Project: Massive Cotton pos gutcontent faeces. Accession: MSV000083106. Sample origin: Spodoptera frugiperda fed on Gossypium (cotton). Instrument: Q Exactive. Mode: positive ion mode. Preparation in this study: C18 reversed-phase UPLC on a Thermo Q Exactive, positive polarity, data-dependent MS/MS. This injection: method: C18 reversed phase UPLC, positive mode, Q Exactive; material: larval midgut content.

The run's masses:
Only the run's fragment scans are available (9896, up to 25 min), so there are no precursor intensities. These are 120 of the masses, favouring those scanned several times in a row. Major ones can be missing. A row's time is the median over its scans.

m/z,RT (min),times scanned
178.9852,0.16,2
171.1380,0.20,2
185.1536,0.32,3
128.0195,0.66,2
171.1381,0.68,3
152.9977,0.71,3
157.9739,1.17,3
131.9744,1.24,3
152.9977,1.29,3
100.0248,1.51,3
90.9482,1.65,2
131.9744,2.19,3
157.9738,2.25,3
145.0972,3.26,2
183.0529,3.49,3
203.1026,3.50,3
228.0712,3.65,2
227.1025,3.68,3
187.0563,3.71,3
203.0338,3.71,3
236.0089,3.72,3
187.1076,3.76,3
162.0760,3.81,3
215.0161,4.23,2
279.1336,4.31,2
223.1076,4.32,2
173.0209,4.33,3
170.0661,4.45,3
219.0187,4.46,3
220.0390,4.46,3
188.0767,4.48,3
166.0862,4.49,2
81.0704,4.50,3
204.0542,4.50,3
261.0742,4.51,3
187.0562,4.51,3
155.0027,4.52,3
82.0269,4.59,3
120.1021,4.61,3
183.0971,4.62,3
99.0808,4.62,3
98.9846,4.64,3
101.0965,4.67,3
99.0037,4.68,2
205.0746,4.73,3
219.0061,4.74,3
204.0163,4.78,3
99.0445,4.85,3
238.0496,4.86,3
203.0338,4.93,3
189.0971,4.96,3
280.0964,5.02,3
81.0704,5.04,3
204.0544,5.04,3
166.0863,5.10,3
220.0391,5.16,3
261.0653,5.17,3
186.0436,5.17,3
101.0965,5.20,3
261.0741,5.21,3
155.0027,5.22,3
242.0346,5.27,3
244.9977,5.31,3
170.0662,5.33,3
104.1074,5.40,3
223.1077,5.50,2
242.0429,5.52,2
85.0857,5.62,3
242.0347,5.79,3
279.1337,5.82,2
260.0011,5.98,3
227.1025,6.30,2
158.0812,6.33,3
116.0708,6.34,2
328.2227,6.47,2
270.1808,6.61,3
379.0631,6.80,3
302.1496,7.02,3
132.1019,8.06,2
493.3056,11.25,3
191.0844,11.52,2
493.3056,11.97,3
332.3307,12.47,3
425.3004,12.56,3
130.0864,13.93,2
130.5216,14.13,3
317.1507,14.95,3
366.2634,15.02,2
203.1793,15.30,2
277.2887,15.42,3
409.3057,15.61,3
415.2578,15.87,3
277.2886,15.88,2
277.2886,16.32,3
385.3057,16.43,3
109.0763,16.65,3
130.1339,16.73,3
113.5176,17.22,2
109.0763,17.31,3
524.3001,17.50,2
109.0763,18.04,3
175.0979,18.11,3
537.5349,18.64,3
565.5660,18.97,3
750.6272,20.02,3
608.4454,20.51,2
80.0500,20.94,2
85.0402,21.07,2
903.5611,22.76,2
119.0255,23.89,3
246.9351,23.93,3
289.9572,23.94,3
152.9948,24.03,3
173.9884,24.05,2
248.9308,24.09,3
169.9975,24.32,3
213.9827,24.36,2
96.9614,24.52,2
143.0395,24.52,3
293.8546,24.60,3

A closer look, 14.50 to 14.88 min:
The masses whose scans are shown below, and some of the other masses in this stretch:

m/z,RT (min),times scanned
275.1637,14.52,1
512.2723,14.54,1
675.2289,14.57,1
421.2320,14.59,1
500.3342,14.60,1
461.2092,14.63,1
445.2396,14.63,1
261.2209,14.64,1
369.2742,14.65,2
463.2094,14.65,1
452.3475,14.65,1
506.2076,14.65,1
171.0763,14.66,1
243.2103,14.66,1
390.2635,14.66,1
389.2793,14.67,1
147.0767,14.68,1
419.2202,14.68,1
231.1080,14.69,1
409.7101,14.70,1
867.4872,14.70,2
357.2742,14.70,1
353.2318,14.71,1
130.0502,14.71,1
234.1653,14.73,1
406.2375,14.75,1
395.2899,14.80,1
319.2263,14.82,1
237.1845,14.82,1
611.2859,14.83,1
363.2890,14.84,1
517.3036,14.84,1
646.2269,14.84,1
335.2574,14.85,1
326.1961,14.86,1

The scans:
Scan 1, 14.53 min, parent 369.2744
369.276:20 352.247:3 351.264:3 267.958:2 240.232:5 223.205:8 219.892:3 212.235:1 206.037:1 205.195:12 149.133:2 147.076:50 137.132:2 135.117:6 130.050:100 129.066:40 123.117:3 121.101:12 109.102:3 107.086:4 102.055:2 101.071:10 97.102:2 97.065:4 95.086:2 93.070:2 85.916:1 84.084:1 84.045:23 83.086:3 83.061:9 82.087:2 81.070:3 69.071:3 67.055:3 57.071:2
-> Likely formula C20H36N2O4 ([M+H]+, ion C20H37N2O4+). Class: Carboxylic acids and derivatives.
Fragment ions: m/z 83.061 C4H7N2+; m/z 84.045 C4H6NO+; m/z 97.065 C6H9O+; m/z 101.071 C4H9N2O+; m/z 107.086 C8H11+; m/z 121.101 C9H13+; m/z 129.066 C5H9N2O2+; m/z 130.050 C5H8NO3+; m/z 135.117 C10H15+; m/z 147.076 C5H11N2O3+; m/z 223.205 C15H27O+ (loss of C5H10N2O3); m/z 240.232 C15H30NO+ (loss of C5H7NO3); m/z 369.276 C20H37N2O4+ precursor

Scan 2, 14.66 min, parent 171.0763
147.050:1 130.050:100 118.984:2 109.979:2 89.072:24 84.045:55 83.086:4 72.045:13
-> Composition C7H11N2O3+; not identified further. Class: Carboxylic acids and derivatives.
Fragment ions: m/z 72.045 C3H6NO+ (loss of C4H5NO2); m/z 84.045 C4H6NO+ (loss of C3H5NO2); m/z 89.072 C3H9N2O+ (loss of C4H2O2); m/z 130.050 C5H8NO3+ (loss of C2H3N)

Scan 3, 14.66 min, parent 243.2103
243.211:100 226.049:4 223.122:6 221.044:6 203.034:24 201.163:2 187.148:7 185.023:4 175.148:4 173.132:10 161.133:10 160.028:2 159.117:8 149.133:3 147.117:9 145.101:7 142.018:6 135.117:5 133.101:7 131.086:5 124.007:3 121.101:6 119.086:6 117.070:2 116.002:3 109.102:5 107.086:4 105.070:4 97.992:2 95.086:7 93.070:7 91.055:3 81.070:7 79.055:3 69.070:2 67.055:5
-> Composition C18H27+; not identified further.
Ranked candidates for C18H28O [M+H-H2O]+: 4% CCC=CCC=CCC=CC=CC(O)CC=CCC (in silico); 3% CCC=CCC=CC=CC(O)CC=CCC=CCC (in silico); 3% CCC=CCC=CCC=CCC=CC=CC(O)CC (in silico); 90% none of these
Fragment ions: m/z 67.055 C5H7+ (loss of C13H20); m/z 69.070 C5H9+ (loss of C13H18); m/z 79.055 C6H7+ (loss of C12H20); m/z 81.070 C6H9+ (loss of C12H18); m/z 91.055 C7H7+ (loss of C11H20); m/z 93.070 C7H9+ (loss of C11H18); m/z 95.086 C7H11+ (loss of C11H16); m/z 105.070 C8H9+ (loss of C10H18); m/z 107.086 C8H11+ (loss of C10H16); m/z 109.102 C8H13+ (loss of C10H14); m/z 117.070 C9H9+ (loss of C9H18); m/z 119.086 C9H11+ (loss of C9H16); m/z 121.101 C9H13+ (loss of C9H14); m/z 131.086 C10H11+ (loss of C8H16); m/z 133.101 C10H13+ (loss of C8H14); m/z 135.117 C10H15+ (loss of C8H12); m/z 145.101 C11H13+ (loss of C7H14); m/z 147.117 C11H15+ (loss of C7H12); m/z 149.133 C11H17+ (loss of C7H10); m/z 159.117 C12H15+ (loss of C6H12); m/z 161.133 C12H17+ (loss of C6H10); m/z 173.132 C13H17+ (loss of C5H10); m/z 175.148 C13H19+ (loss of C5H8); m/z 187.148 C14H19+ (loss of C4H8); m/z 201.163 C15H21+ (loss of C3H6); m/z 243.211 C18H27+ precursor

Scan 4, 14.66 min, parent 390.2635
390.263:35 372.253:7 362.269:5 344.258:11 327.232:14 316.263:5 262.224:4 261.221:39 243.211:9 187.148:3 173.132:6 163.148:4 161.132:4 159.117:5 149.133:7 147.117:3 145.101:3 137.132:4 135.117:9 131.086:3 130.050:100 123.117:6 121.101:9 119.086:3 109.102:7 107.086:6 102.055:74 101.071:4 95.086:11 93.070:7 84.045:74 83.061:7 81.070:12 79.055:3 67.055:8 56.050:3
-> Composition C23H36NO4+; not identified further. Class: Carboxylic acids and derivatives.
Fragment ions: m/z 67.055 C5H7+; m/z 81.070 C6H9+; m/z 84.045 C4H6NO+; m/z 93.070 C7H9+; m/z 95.086 C7H11+; m/z 102.055 C4H8NO2+; m/z 107.086 C8H11+; m/z 109.102 C8H13+; m/z 121.101 C9H13+; m/z 123.117 C9H15+; m/z 130.050 C5H8NO3+; m/z 135.117 C10H15+; m/z 149.133 C11H17+; m/z 159.117 C12H15+; m/z 163.148 C12H19+; m/z 173.132 C13H17+; m/z 243.211 C18H27+ (loss of C5H9NO4); m/z 261.221 C18H29O+ (loss of C5H7NO3); m/z 316.263 C21H34NO+ (loss of C2H2O3); m/z 327.232 C22H31O2+ (loss of CH5NO2); m/z 344.258 C22H34NO2+ (loss of CH2O2); m/z 362.269 C22H36NO3+ (loss of CO); m/z 372.253 C23H34NO3+ (loss of H2O); m/z 390.263 C23H36NO4+ precursor

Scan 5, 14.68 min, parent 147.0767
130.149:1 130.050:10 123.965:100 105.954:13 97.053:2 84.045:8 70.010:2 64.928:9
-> Composition C5H11N2O3+; not identified further. Much of the strong signal is not assigned to this ion.

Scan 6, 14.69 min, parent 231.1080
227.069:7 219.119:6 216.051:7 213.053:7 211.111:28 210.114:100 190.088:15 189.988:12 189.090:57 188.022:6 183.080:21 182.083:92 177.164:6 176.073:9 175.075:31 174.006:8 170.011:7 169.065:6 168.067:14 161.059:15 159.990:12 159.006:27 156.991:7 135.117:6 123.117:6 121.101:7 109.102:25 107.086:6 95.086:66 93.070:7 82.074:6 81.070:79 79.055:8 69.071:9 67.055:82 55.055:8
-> Formula: undetermined. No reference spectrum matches.

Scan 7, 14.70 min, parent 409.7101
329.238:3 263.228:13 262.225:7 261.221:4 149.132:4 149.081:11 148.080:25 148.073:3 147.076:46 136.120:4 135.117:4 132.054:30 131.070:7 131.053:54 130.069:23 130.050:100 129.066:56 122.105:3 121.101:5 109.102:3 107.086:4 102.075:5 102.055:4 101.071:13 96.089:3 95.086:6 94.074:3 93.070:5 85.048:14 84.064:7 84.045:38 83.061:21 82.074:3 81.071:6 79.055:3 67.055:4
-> Low-mass fragments fit 147.076 C5H11N2O3+, 130.050 C5H8NO3+, 129.066 C5H9N2O2+, 101.071 C4H9N2O+, 95.086 C7H11+, 84.045 C4H6NO+, 83.061 C4H7N2+, 81.071 C6H9+. Possible markers: 84.045 (glutamate or glutamine fragment). Formula: undetermined. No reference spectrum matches.

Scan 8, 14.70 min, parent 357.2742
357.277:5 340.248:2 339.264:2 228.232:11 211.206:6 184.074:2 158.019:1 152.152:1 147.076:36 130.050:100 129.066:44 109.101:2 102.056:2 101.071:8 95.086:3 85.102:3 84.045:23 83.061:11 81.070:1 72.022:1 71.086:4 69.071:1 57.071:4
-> Neutral formula C19H36N2O4 ([M+H]+); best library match Gln-C14:0, SMILES CCCCCCCCCCCCCC(=O)NC(CCC(N)=O)C(=O)O. Chain, branch and double-bond positions are not determined.
Fragment ions: m/z 81.070 C6H9+; m/z 83.061 C4H7N2+; m/z 84.045 C4H6NO+; m/z 85.102 C6H13+; m/z 95.086 C7H11+; m/z 101.071 C4H9N2O+; m/z 102.056 C4H8NO2+; m/z 109.101 C8H13+; m/z 129.066 C5H9N2O2+; m/z 130.050 C5H8NO3+; m/z 147.076 C5H11N2O3+; m/z 211.206 C14H27O+ (loss of C5H10N2O3); m/z 228.232 C14H30NO+ (loss of C5H7NO3); m/z 339.264 C19H35N2O3+ (loss of H2O); m/z 357.277 C19H37N2O4+ precursor

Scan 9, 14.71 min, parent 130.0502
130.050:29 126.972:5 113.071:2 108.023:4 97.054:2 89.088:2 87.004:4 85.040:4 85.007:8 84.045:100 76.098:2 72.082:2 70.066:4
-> Composition C5H8NO3+; not identified further. Class: Carboxylic acids and derivatives. May be an in-source fragment.
Fragment ions: m/z 84.045 C4H6NO+ (loss of CH2O2); m/z 130.050 C5H8NO3+ precursor

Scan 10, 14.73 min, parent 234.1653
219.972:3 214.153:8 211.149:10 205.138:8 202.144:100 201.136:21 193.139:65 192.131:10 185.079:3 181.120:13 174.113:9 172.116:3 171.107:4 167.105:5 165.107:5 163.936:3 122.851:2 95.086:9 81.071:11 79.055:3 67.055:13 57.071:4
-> Formula: undetermined. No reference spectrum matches.

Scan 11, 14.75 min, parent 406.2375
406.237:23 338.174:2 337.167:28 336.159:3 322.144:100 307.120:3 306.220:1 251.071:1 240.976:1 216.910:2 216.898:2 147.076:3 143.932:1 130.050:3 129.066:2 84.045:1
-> Composition C26H32NO3+; not identified further.
Fragment ions: m/z 322.144 C20H20NO3+ (loss of C6H12); m/z 337.167 C21H23NO3+•; m/z 406.237 C26H32NO3+ precursor

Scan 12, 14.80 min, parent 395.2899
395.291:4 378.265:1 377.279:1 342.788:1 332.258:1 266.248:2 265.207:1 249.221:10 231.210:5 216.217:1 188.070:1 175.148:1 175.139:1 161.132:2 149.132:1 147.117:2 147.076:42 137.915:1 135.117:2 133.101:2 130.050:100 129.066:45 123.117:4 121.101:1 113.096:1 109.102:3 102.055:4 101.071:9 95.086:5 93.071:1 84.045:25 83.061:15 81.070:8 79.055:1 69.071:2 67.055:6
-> Likely formula C22H38N2O4 ([M+H]+, ion C22H39N2O4+). Class: Carboxylic acids and derivatives.
Fragment ions: m/z 67.055 C5H7+; m/z 81.070 C6H9+; m/z 83.061 C4H7N2+; m/z 84.045 C4H6NO+; m/z 95.086 C7H11+; m/z 101.071 C4H9N2O+; m/z 102.055 C4H8NO2+; m/z 129.066 C5H9N2O2+; m/z 130.050 C5H8NO3+; m/z 147.076 C5H11N2O3+; m/z 231.210 C17H27+ (loss of C5H12N2O4); m/z 249.221 C17H29O+ (loss of C5H10N2O3); m/z 395.291 C22H39N2O4+ precursor

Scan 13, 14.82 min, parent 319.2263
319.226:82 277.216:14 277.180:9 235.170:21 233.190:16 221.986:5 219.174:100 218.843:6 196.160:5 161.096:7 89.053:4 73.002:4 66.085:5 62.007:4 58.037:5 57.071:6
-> Composition C20H31O3+; not identified further.
Fragment ions: m/z 57.071 C4H9+; m/z 161.096 C11H13O+ (loss of C9H18O2); m/z 219.174 C15H23O+ (loss of C5H8O2); m/z 233.190 C16H25O+ (loss of C4H6O2); m/z 235.170 C15H23O2+ (loss of C5H8O); m/z 277.180 C17H25O3+ (loss of C3H6); m/z 277.216 C18H29O2+ (loss of C2H2O); m/z 319.226 C20H31O3+ precursor

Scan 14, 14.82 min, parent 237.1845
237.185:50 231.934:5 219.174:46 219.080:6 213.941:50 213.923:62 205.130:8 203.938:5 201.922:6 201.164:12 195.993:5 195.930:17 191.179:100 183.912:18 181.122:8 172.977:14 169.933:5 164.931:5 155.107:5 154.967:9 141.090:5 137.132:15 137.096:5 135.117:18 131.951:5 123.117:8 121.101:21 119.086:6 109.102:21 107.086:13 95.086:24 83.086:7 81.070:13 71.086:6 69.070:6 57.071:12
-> Composition C15H25O2+; not identified further.
Ranked candidates for C15H24O2 [M+H]+: 10% farnesoic acid, CC(C)=CCCC(C)=CCCC(C)=CC(=O)O; 90% none of these
Fragment ions: m/z 57.071 C4H9+ (loss of C11H16O2); m/z 69.070 C5H9+ (loss of C10H16O2); m/z 71.086 C5H11+ (loss of C10H14O2); m/z 81.070 C6H9+ (loss of C9H16O2); m/z 83.086 C6H11+ (loss of C9H14O2); m/z 95.086 C7H11+ (loss of C8H14O2); m/z 107.086 C8H11+ (loss of C7H14O2); m/z 109.102 C8H13+ (loss of C7H12O2); m/z 119.086 C9H11+ (loss of C6H14O2); m/z 121.101 C9H13+ (loss of C6H12O2); m/z 123.117 C9H15+ (loss of C6H10O2); m/z 135.117 C10H15+ (loss of C5H10O2); m/z 137.096 C9H13O+ (loss of C6H12O); m/z 137.132 C10H17+ (loss of C5H8O2); m/z 155.107 C9H15O2+ (loss of C6H10); m/z 181.122 C11H17O2+ (loss of C4H8); m/z 191.179 C14H23+ (loss of CH2O2); m/z 201.164 C15H21+ (loss of 2 H2O); m/z 219.174 C15H23O+ (loss of H2O); m/z 237.185 C15H25O2+ precursor

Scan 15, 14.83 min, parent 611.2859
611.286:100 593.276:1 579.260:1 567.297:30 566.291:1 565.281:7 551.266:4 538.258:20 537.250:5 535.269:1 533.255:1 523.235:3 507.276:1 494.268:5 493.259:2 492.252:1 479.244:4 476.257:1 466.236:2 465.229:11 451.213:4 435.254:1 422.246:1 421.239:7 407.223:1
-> Likely formula C35H38N4O6 ([M+H]+, ion C35H39N4O6+). Class: Tetrapyrroles and derivatives.
Ranked candidates for C35H38N4O6 [M+H]+: 6% CCC1=C(C)C2=NC1=CC1=NC(=C(CC(=O)OC)C3=NC(=CC4=NC(=C2)C(CC)=C4C)C(C)C3CCC(=O)O)C(C(=O)O)=C1C (in silico); 6% CCC1c2cc3[nH]c4c(c3C)C(=O)C(C(=O)O)c4c3nc(cc4[nH]c(cc(n2)C1C)c(C(C)=O)c4C)C(C)C3CCC(=O)OC; 88% none of these
Fragment ions: m/z 466.236 C26H32N3O5+ (loss of C9H7NO); m/z 523.235 C31H31N4O4+ (loss of C4H8O2); m/z 537.250 C32H33N4O4+ (loss of C3H6O2); m/z 538.258 C32H34N4O4+•; m/z 551.266 C33H35N4O4+ (loss of C2H4O2); m/z 565.281 C34H37N4O4+ (loss of CH2O2); m/z 567.297 C34H39N4O4+ (loss of CO2); m/z 611.286 C35H39N4O6+ precursor

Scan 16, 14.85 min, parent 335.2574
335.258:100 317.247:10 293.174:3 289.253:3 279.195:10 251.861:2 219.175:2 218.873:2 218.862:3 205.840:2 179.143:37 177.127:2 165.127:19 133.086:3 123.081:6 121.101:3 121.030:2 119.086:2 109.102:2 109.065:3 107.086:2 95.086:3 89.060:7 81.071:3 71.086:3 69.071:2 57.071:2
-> Composition C21H35O3+; not identified further.
Fragment ions: m/z 57.071 C4H9+; m/z 69.071 C5H9+; m/z 71.086 C5H11+; m/z 81.071 C6H9+; m/z 95.086 C7H11+; m/z 107.086 C8H11+; m/z 109.065 C7H9O+; m/z 109.102 C8H13+; m/z 119.086 C9H11+; m/z 121.101 C9H13+; m/z 123.081 C8H11O+; m/z 165.127 C11H17O+ (loss of C10H18O2); m/z 177.127 C12H17O+ (loss of C9H18O2); m/z 179.143 C12H19O+ (loss of C9H16O2); m/z 219.175 C15H23O+ (loss of C6H12O2); m/z 279.195 C17H27O3+ (loss of C4H8); m/z 289.253 C20H33O+ (loss of CH2O2); m/z 317.247 C21H33O2+ (loss of H2O); m/z 335.258 C21H35O3+ precursor

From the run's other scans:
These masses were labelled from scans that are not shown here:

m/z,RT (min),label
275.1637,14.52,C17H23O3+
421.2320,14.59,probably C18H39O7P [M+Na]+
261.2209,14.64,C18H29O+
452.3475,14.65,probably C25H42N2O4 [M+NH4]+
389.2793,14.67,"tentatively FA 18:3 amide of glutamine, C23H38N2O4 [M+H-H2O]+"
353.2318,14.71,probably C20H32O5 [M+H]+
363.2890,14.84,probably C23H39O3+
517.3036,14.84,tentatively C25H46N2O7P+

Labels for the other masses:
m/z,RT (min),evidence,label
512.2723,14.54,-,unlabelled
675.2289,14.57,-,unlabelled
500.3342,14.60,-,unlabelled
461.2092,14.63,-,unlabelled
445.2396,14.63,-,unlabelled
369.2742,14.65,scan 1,probably C20H36N2O4 [M+H]+
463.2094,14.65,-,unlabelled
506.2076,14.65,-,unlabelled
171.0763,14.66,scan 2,C7H11N2O3+
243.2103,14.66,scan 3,C18H27+
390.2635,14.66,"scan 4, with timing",probably [M+H-NH3]+ of the molecule that gives 389.2793 (tentatively FA 18:3 amide of glutamine)
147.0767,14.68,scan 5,probably C5H11N2O3+ (the spectrum may be mixed)
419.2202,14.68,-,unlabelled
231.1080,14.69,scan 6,unlabelled
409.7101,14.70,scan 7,unlabelled
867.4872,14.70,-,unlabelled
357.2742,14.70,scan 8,"putatively Gln-C14:0 or an isomer, C19H36N2O4 [M+H]+"
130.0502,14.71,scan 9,C5H8NO3+
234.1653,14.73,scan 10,unlabelled
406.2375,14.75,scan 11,C26H32NO3+
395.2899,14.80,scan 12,probably C22H38N2O4 [M+H]+
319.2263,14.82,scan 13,C20H31O3+
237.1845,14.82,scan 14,C15H25O2+
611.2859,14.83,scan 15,probably C35H38N4O6 [M+H]+
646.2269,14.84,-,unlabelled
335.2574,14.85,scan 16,C21H35O3+
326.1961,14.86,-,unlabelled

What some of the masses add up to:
- At 14.67 min, 2 masses probably come from one molecule, tentatively FA 18:3 amide of glutamine (C23H38N2O4): 389.2793 [M+H-H2O]+ and 390.2635 [M+H-NH3]+.